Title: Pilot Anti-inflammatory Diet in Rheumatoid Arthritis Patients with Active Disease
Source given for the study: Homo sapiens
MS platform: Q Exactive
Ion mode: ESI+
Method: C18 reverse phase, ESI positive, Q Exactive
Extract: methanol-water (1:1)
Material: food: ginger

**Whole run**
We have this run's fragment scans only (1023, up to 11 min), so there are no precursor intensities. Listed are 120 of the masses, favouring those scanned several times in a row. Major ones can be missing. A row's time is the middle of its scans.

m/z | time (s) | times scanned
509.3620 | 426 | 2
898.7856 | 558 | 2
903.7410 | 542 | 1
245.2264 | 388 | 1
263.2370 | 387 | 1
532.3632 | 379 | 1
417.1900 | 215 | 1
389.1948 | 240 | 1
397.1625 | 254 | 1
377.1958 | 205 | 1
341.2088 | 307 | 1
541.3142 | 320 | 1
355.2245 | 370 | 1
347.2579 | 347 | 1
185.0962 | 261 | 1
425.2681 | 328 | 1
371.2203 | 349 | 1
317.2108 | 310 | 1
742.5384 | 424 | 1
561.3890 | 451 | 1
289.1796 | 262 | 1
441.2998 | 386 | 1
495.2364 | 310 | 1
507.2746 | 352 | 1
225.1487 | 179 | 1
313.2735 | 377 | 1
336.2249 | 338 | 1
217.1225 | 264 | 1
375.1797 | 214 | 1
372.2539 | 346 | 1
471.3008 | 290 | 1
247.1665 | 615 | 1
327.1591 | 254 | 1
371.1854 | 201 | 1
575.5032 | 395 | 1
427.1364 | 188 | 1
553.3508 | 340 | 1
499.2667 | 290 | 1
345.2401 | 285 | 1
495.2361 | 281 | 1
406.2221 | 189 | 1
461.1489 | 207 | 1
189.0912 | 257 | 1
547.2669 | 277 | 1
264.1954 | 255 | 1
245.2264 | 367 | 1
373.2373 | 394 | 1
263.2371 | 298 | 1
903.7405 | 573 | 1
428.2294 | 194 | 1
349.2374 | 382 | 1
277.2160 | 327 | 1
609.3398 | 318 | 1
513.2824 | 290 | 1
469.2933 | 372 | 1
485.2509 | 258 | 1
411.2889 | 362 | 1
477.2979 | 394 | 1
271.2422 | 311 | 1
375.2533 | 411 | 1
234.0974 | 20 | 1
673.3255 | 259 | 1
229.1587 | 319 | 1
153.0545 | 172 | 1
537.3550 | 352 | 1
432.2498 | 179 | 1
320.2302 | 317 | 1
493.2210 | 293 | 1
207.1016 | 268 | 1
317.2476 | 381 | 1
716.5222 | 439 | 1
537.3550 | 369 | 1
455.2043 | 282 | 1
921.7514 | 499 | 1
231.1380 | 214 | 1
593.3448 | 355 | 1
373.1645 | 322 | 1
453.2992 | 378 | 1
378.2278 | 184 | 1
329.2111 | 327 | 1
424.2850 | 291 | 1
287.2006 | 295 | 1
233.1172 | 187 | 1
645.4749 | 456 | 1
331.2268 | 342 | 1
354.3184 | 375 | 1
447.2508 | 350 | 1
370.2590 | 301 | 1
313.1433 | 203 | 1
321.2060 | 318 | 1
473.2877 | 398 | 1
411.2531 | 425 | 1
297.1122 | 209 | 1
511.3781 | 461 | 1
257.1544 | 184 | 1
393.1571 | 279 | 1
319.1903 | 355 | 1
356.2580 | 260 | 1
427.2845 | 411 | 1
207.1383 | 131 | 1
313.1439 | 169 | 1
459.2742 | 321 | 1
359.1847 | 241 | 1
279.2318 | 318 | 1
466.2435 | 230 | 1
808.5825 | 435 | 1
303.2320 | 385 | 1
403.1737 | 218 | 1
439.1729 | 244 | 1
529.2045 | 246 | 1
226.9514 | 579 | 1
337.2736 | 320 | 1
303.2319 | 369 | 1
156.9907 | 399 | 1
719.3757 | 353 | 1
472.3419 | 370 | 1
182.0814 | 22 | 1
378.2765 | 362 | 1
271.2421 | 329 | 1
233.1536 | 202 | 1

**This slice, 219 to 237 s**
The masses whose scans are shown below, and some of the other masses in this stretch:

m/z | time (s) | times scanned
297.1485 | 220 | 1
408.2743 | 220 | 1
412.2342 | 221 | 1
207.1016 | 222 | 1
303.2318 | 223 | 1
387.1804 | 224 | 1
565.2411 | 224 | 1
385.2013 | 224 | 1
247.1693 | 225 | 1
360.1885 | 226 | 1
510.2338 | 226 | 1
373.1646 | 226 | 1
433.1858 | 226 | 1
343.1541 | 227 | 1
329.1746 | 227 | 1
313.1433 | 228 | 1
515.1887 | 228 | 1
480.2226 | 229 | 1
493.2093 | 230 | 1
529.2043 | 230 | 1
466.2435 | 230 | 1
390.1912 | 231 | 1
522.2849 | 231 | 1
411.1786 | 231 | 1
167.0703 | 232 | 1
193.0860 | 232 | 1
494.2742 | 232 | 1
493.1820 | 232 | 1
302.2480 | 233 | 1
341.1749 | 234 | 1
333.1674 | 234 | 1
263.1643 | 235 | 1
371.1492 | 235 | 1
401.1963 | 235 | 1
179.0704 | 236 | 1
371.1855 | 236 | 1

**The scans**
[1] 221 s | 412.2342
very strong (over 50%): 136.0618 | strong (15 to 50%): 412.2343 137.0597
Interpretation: Tentatively CCCCCC(CC(=O)CCc1ccc(O)c(OC)c1)n1cnc2c(N)ncnc21 (C22H29N5O3, [M+H]+). (p = 0.65). Class: Imidazopyrimidines.
Chance of each structure for C22H29N5O3 [M+H]+: CCCCCC(CC(=O)CCc1ccc(O)c(OC)c1)n1cnc2c(N)ncnc21: 0.65; other: 0.35
Peaks: 412.2343 = precursor; 136.0618 = C5H6N5+

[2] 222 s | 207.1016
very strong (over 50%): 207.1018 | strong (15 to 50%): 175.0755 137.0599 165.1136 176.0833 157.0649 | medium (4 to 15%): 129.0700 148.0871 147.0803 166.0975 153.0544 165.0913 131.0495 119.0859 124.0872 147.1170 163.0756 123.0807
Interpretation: Tentatively 5-(4-hydroxy-3-methoxyphenyl)pentanoic acid, COc1cc(CCCCC(=O)O)ccc1O or a related isomer (C12H16O4, [M+H-H2O]+). (p = 0.50).
Chance of each structure for C12H16O4 [M+H-H2O]+: 5-(4-hydroxy-3-methoxyphenyl)pentanoic acid, COc1cc(CCCCC(=O)O)ccc1O: 0.23; other: 0.77
Peaks: 207.1018 = precursor; 176.0833 = C11H12O2+•; 175.0755 = C11H11O2+ loss of CH4O; 165.0913 = C10H13O2+ loss of C2H2O; 163.0756 = C10H11O2+ loss of C2H4O; 157.0649 = C11H9O+; 153.0544 = C8H9O3+ loss of C4H6; 147.0803 = C10H11O+ loss of C2H4O2; 131.0495 = C9H7O+ loss of C3H8O2; 129.0700 = C10H9+ loss of C2H6O3; 123.0807 = C8H11O+ loss of C4H4O2; 119.0859 = C9H11+ loss of C3H4O3

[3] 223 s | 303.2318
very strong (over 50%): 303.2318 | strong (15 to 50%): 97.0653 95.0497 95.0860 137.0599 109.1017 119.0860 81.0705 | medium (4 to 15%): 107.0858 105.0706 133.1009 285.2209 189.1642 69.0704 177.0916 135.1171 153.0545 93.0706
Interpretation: Ion formula C20H31O2+; adduct and structure open. (p = 1.00).
Peaks: 303.2318 = precursor; 285.2209 = C20H29O+ loss of H2O; 189.1642 = C14H21+; 177.0916 = C11H13O2+; 135.1171 = C10H15+; 133.1009 = C10H13+; 119.0860 = C9H11+; 109.1017 = C8H13+; 107.0858 = C8H11+; 105.0706 = C8H9+; 97.0653 = C6H9O+; 95.0860 = C7H11+; 95.0497 = C6H7O+; 93.0706 = C7H9+; 81.0705 = C6H9+; 69.0704 = C5H9+

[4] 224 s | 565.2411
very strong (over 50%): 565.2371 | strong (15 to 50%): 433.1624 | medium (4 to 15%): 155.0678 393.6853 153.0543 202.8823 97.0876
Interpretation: Ranked ion formulas (unconfirmed): C30H38NaO9+ 0.40.

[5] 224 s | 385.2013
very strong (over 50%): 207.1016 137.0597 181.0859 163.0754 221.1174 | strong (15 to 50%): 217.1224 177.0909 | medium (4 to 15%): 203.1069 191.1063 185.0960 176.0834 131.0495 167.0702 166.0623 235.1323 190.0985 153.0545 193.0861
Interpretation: Ion formula C23H29O5+; adduct and structure open. (p = 0.95).
Peaks: 235.1323 = C14H19O3+; 221.1174 = C13H17O3+; 217.1224 = C14H17O2+; 207.1016 = C12H15O3+; 203.1069 = C13H15O2+; 193.0861 = C11H13O3+; 191.1063 = C12H15O2+; 185.0960 = C13H13O+; 181.0859 = C10H13O3+; 177.0909 = C11H13O2+; 176.0834 = C11H12O2+•; 167.0702 = C9H11O3+; 163.0754 = C10H11O2+; 153.0545 = C8H9O3+; 131.0495 = C9H7O+

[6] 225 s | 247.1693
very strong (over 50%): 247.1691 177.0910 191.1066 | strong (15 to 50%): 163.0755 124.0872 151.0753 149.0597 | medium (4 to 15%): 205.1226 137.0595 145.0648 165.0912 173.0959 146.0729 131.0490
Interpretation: Ion formula C16H23O2+; adduct and structure open. (p = 0.99).
Chance of each structure for C16H24O3 [M+H-H2O]+: CCCCCC(O)C=Cc1ccc(OC)c(OC)c1 (in silico): 0.14; other: 0.86
Peaks: 247.1691 = precursor; 205.1226 = C13H17O2+ loss of C3H6; 191.1066 = C12H15O2+ loss of C4H8; 177.0910 = C11H13O2+ loss of C5H10; 173.0959 = C12H13O+ loss of C4H10O; 165.0912 = C10H13O2+ loss of C6H10; 163.0755 = C10H11O2+ loss of C6H12; 151.0753 = C9H11O2+ loss of C7H12; 149.0597 = C9H9O2+ loss of C7H14; 145.0648 = C10H9O+; 131.0490 = C9H7O+

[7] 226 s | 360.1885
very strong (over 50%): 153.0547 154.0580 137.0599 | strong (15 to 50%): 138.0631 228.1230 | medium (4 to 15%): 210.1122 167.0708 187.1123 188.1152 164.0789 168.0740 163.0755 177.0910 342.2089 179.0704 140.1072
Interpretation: Low-mass fragments fit 167.0708 C9H11O3+, 153.0547 C8H9O3+.

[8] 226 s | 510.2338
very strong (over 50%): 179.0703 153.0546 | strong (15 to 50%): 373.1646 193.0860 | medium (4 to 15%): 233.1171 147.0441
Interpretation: Likely formula C25H32O10 ([M+NH4]+, ion C25H36NO10+). (p = 1.00). Class: Diarylheptanoids.
Chance of each structure for C25H32O10 [M+NH4]+: COc1cc(CCC(CC(CCc2cc(O)c(O)c(OC)c2)OC(C)=O)OC(C)=O)cc(O)c1O (in silico): 0.07; COc1cc(CCC(CC(CCc2ccc(O)c(OC)c2O)OC(C)=O)OC(C)=O)cc(O)c1O: 0.06; other: 0.87
Peaks: 373.1646 = C21H25O6+; 233.1171 = C14H17O3+; 193.0860 = C11H13O3+; 179.0703 = C10H11O3+; 153.0546 = C8H9O3+; 147.0441 = C9H7O2+

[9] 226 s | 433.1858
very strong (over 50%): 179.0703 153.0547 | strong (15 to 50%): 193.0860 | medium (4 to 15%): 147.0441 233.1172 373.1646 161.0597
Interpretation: Likely formula C23H28O8 ([M+H]+, ion C23H29O8+). (p = 0.88). Class: Diarylheptanoids.
Peaks: 373.1646 = C21H25O6+ loss of C2H4O2; 233.1172 = C14H17O3+; 193.0860 = C11H13O3+; 179.0703 = C10H11O3+; 161.0597 = C10H9O2+; 153.0547 = C8H9O3+; 147.0441 = C9H7O2+

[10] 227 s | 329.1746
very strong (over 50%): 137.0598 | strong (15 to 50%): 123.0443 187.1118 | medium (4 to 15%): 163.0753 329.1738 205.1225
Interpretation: Ion formula C20H25O4+; adduct and structure open. (p = 1.00).
Peaks: 329.1738 = precursor; 205.1225 = C13H17O2+; 187.1118 = C13H15O+; 163.0753 = C10H11O2+; 123.0443 = C7H7O2+

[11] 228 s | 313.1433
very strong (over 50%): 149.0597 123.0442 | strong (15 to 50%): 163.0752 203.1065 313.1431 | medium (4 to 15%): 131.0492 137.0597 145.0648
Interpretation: Ion formula C19H21O4+; adduct and structure open. (p = 1.00).
Peaks: 313.1431 = precursor; 203.1065 = C13H15O2+; 163.0752 = C10H11O2+; 149.0597 = C9H9O2+; 145.0648 = C10H9O+; 131.0492 = C9H7O+; 123.0442 = C7H7O2+

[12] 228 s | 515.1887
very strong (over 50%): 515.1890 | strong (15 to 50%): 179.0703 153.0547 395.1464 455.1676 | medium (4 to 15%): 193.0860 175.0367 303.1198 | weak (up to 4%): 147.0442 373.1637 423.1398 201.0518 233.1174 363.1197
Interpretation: Elutes with scan 8, and together they fit one molecule, C25H32O10, as [M+NH4]+ there and [M+Na]+ here. So this ion is probably C25H32NaO10+.
Chance of each structure for C25H32O10 [M+Na]+: COc1cc(CCC(CC(CCc2cc(O)c(O)c(OC)c2)OC(C)=O)OC(C)=O)cc(O)c1O (in silico): 0.14; COc1cc(CCC(CC(CCc2ccc(O)c(OC)c2O)OC(C)=O)OC(C)=O)cc(O)c1O: 0.11; other: 0.75
Peaks: 515.1890 = precursor; 455.1676 = C23H28NaO8+ loss of C2H4O2; 395.1464 = C21H24NaO6+; 373.1637 = C19H26NaO6+; 363.1197 = C20H20NaO5+; 303.1198 = C15H20NaO5+; 233.1174 = C14H17O3+; 201.0518 = C10H10NaO3+; 193.0860 = C11H13O3+; 179.0703 = C10H11O3+; 175.0367 = C8H8NaO3+; 153.0547 = C8H9O3+; 147.0442 = C9H7O2+

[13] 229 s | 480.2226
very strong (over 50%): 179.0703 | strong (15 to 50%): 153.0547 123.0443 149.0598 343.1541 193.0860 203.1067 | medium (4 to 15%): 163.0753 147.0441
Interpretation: Tentative composition C24H34NO9+. (p = 0.74).
Peaks: 343.1541 = C20H23O5+; 203.1067 = C13H15O2+; 193.0860 = C11H13O3+; 179.0703 = C10H11O3+; 163.0753 = C10H11O2+; 153.0547 = C8H9O3+; 149.0598 = C9H9O2+; 147.0441 = C9H7O2+; 123.0443 = C7H7O2+

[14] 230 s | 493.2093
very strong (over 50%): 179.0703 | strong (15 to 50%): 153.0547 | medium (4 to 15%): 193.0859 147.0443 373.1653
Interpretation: Likely formula C25H32O10 ([M+H]+, ion C25H33O10+). (p = 0.99).
Chance of each structure for C25H32O10 [M+H]+: COc1cc(CCC(CC(CCc2cc(O)c(O)c(OC)c2)OC(C)=O)OC(C)=O)cc(O)c1O (in silico): 0.11; COc1cc(CCC(CC(CCc2ccc(O)c(OC)c2O)OC(C)=O)OC(C)=O)cc(O)c1O: 0.05; other: 0.84
Peaks: 373.1653 = C21H25O6+; 193.0859 = C11H13O3+; 179.0703 = C10H11O3+; 153.0547 = C8H9O3+; 147.0443 = C9H7O2+

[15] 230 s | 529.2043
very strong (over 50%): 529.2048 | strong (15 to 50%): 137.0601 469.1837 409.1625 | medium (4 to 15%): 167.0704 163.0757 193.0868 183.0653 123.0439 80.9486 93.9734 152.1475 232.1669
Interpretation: Tentative composition C26H34NaO10+. (p = 0.83).
Peaks: 529.2048 = precursor; 469.1837 = C24H30NaO8+ loss of C2H4O2; 409.1625 = C22H26NaO6+; 193.0868 = C11H13O3+; 183.0653 = C9H11O4+; 167.0704 = C9H11O3+; 163.0757 = C10H11O2+; 123.0439 = C7H7O2+

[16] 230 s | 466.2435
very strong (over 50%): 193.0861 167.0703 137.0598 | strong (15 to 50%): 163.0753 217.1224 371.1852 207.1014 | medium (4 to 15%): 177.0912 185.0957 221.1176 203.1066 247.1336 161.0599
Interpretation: Likely formula C24H32O8 ([M+NH4]+, ion C24H36NO8+). (p = 0.99). Class: Diarylheptanoids.
Chance of each structure for C24H32O8 [M+NH4]+: COc1cc(CCC(CC(O)CCc2cc(OC)c(O)c(OC)c2)OC(C)=O)ccc1O (in silico): 0.07; COc1cc(CCC(O)CC(CCc2cc(OC)c(O)c(OC)c2)OC(C)=O)ccc1O (in silico): 0.03; other: 0.90
Peaks: 371.1852 = C22H27O5+; 247.1336 = C15H19O3+; 221.1176 = C13H17O3+; 217.1224 = C14H17O2+; 207.1014 = C12H15O3+; 203.1066 = C13H15O2+; 193.0861 = C11H13O3+; 185.0957 = C13H13O+; 177.0912 = C11H13O2+; 167.0703 = C9H11O3+; 163.0753 = C10H11O2+; 161.0599 = C10H9O2+

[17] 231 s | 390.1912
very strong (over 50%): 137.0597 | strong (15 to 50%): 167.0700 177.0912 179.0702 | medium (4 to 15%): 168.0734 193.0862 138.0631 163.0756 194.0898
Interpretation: Tentatively Tetrahydrocurcumin, COc1cc(CCC(=O)CC(=O)CCc2ccc(O)c(OC)c2)ccc1O or a related isomer (C21H24O6, [M+NH4]+). (p = 0.65).
Chance of each structure for C21H24O6 [M+NH4]+: Tetrahydrocurcumin, COc1cc(CCC(=O)CC(=O)CCc2ccc(O)c(OC)c2)ccc1O: 0.25; COc1cccc(CCC(=O)C(O)C(=O)CCc2ccc(O)c(OC)c2)c1: 0.04; COc1cc(CCC(=O)C=CCCc2cc(O)c(O)c(OC)c2)ccc1O (in silico): 0.03; other: 0.68
Peaks: 193.0862 = C11H13O3+; 179.0702 = C10H11O3+; 177.0912 = C11H13O2+; 167.0700 = C9H11O3+; 163.0756 = C10H11O2+

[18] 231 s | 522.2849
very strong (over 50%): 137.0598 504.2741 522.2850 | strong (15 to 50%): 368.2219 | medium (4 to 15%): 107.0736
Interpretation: Tentative composition C31H40NO6+. (p = 0.86).
Peaks: 522.2850 = precursor; 504.2741 = C31H38NO5+ loss of H2O; 368.2219 = C23H30NO3+

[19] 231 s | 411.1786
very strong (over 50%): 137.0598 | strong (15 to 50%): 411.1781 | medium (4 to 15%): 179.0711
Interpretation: Tentative composition C22H28NaO6+. (p = 0.78).
Peaks: 411.1781 = precursor; 179.0711 = C10H11O3+

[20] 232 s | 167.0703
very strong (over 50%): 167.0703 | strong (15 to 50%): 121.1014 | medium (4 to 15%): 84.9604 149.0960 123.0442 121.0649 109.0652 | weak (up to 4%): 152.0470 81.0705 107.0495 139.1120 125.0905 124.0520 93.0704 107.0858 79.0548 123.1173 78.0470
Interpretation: Likely formula C9H10O3 ([M+H]+, ion C9H11O3+). (p = 0.82).
Peaks: 167.0703 = precursor; 152.0470 = C8H8O3+•; 124.0520 = C7H8O2+•; 123.0442 = C7H7O2+ loss of C2H4O; 121.0649 = C8H9O+ loss of CH2O2; 109.0652 = C7H9O+ loss of C2H2O2; 107.0495 = C7H7O+ loss of C2H4O2; 93.0704 = C7H9+ loss of C2H2O3; 81.0705 = C6H9+ loss of C3H2O3; 79.0548 = C6H7+ loss of C3H4O3; 78.0470 = C6H6+•

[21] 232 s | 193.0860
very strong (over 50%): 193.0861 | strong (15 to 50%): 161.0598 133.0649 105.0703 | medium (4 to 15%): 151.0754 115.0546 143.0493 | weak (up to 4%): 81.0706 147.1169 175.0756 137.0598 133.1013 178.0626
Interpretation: Ion formula C11H13O3+; adduct and structure open. (p = 1.00).
Peaks: 193.0861 = precursor; 175.0756 = C11H11O2+ loss of H2O; 161.0598 = C10H9O2+ loss of CH4O; 151.0754 = C9H11O2+ loss of C2H2O; 143.0493 = C10H7O+; 133.0649 = C9H9O+ loss of C2H4O2; 115.0546 = C9H7+ loss of C2H6O3; 105.0703 = C8H9+ loss of C3H4O3; 81.0706 = C6H9+

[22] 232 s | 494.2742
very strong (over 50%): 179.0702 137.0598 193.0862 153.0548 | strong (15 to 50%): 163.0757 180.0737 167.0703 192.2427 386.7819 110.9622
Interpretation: Tentative composition C26H40NO8+. (p = 0.71).
Peaks: 193.0862 = C11H13O3+; 179.0702 = C10H11O3+; 167.0703 = C9H11O3+; 163.0757 = C10H11O2+; 153.0548 = C8H9O3+

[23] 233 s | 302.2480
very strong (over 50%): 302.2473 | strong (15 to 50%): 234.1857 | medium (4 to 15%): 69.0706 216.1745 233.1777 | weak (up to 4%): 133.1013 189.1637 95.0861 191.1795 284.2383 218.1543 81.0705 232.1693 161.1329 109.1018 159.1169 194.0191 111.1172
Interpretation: Ion formula C20H32NO+; adduct and structure open. (p = 0.99).
Peaks: 302.2473 = precursor; 284.2383 = C20H30N+ loss of H2O; 234.1857 = C15H24NO+ loss of C5H8; 233.1777 = C15H23NO+•; 232.1693 = C15H22NO+ loss of C5H10; 218.1543 = C14H20NO+ loss of C6H12; 216.1745 = C15H22N+ loss of C5H10O; 191.1795 = C14H23+; 189.1637 = C14H21+; 161.1329 = C12H17+; 159.1169 = C12H15+; 133.1013 = C10H13+; 111.1172 = C8H15+; 109.1018 = C8H13+; 95.0861 = C7H11+; 81.0705 = C6H9+; 69.0706 = C5H9+

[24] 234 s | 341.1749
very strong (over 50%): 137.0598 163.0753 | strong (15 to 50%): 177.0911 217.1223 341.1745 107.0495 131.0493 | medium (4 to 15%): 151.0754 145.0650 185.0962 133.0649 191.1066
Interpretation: Level 3: related to the [M+H-2H2O]+ ion of Secoisolariciresinol, COc1cc(CC(CO)C(CO)Cc2ccc(O)c(OC)c2)ccc1O, with +CH2 (+14.0157 Da). 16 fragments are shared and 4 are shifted. Ion formula C21H25O4+. Suggests one more CH2 (methylated form or homolog). Treat the relationship as a lead only.
Peaks: 341.1745 = precursor; 217.1223 = C14H17O2+; 191.1066 = C12H15O2+; 185.0962 = C13H13O+; 177.0911 = C11H13O2+; 163.0753 = C10H11O2+; 151.0754 = C9H11O2+; 145.0650 = C10H9O+; 133.0649 = C9H9O+; 131.0493 = C9H7O+; 107.0495 = C7H7O+

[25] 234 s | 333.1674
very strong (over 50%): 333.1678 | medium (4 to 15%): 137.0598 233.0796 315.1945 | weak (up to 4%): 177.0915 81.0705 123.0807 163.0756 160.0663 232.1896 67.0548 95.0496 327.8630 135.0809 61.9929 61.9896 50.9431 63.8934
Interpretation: Tentative composition C17H26NaO5+. (p = 0.74).
Peaks: 333.1678 = precursor; 233.0796 = C11H14NaO4+; 177.0915 = C11H13O2+; 163.0756 = C10H11O2+; 135.0809 = C9H11O+; 123.0807 = C8H11O+; 95.0496 = C6H7O+; 81.0705 = C6H9+; 67.0548 = C5H7+

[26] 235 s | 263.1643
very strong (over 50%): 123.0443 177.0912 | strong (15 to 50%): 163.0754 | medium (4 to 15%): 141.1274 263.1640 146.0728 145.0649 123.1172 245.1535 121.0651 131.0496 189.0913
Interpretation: Ion formula C16H23O3+; adduct and structure open. (p = 1.00).
Peaks: 263.1640 = precursor; 245.1535 = C16H21O2+ loss of H2O; 189.0913 = C12H13O2+ loss of C4H10O; 177.0912 = C11H13O2+ loss of C5H10O; 163.0754 = C10H11O2+; 146.0728 = C10H10O+•; 145.0649 = C10H9O+; 141.1274 = C9H17O+; 131.0496 = C9H7O+; 123.1172 = C9H15+; 123.0443 = C7H7O2+; 121.0651 = C8H9O+

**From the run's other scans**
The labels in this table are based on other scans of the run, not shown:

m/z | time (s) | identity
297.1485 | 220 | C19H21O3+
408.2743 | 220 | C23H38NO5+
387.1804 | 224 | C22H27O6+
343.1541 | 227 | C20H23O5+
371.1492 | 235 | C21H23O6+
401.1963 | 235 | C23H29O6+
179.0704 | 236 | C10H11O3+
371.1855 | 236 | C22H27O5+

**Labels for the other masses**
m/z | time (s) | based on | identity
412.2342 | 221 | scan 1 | tentatively CCCCCC(CC(=O)CCc1ccc(O)c(OC)c1)n1cnc2c(N)ncnc21, C22H29N5O3 [M+H]+
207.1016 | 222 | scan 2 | tentatively 5-(4-hydroxy-3-methoxyphenyl)pentanoic acid or an isomer, C12H16O4 [M+H-H2O]+
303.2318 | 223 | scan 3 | C20H31O2+
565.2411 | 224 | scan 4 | unassigned
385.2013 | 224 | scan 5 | C23H29O5+
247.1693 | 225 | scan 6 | C16H23O2+
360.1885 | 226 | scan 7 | unassigned
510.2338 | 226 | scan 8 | probably C25H32O10 [M+NH4]+
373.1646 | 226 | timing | probably [M+H]+ of the molecule that gives 390.1912 (tentatively Tetrahydrocurcumin or an isomer)
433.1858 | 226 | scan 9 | probably C23H28O8 [M+H]+
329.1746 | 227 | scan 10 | C20H25O4+
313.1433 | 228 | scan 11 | C19H21O4+
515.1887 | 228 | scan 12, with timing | probably [M+Na]+ of the molecule that gives 510.2338 (C25H32O10)
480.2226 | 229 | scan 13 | tentatively C24H34NO9+
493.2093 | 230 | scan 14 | probably C25H32O10 [M+H]+
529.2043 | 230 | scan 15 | tentatively C26H34NaO10+
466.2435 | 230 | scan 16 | probably C24H32O8 [M+NH4]+
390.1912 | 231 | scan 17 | tentatively Tetrahydrocurcumin or an isomer, C21H24O6 [M+NH4]+
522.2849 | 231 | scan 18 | tentatively C31H40NO6+
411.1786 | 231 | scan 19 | tentatively C22H28NaO6+
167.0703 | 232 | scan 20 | probably C9H10O3 [M+H]+
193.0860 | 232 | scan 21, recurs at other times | C11H13O3+ (perhaps background, or a peak's tail)
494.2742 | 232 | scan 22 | tentatively C26H40NO8+
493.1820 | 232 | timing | probably [M+2Na-H]+ of the molecule that gives 466.2435 (C24H32O8)
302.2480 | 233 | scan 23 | C20H32NO+
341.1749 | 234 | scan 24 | C21H25O4+
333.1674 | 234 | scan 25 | tentatively C17H26NaO5+
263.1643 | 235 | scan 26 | C16H23O3+

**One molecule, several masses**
- At 226 s, 2 masses probably come from one molecule, C25H32O10: 510.2338 [M+NH4]+ and 515.1887 [M+Na]+.
- At 230 s, 2 masses probably come from one molecule, C24H32O8: 466.2435 [M+NH4]+ and 493.1820 [M+2Na-H]+.
- At 231 s, 2 masses probably come from one molecule, tentatively Tetrahydrocurcumin or an isomer (C21H24O6): 390.1912 [M+NH4]+ and 373.1646 [M+H]+.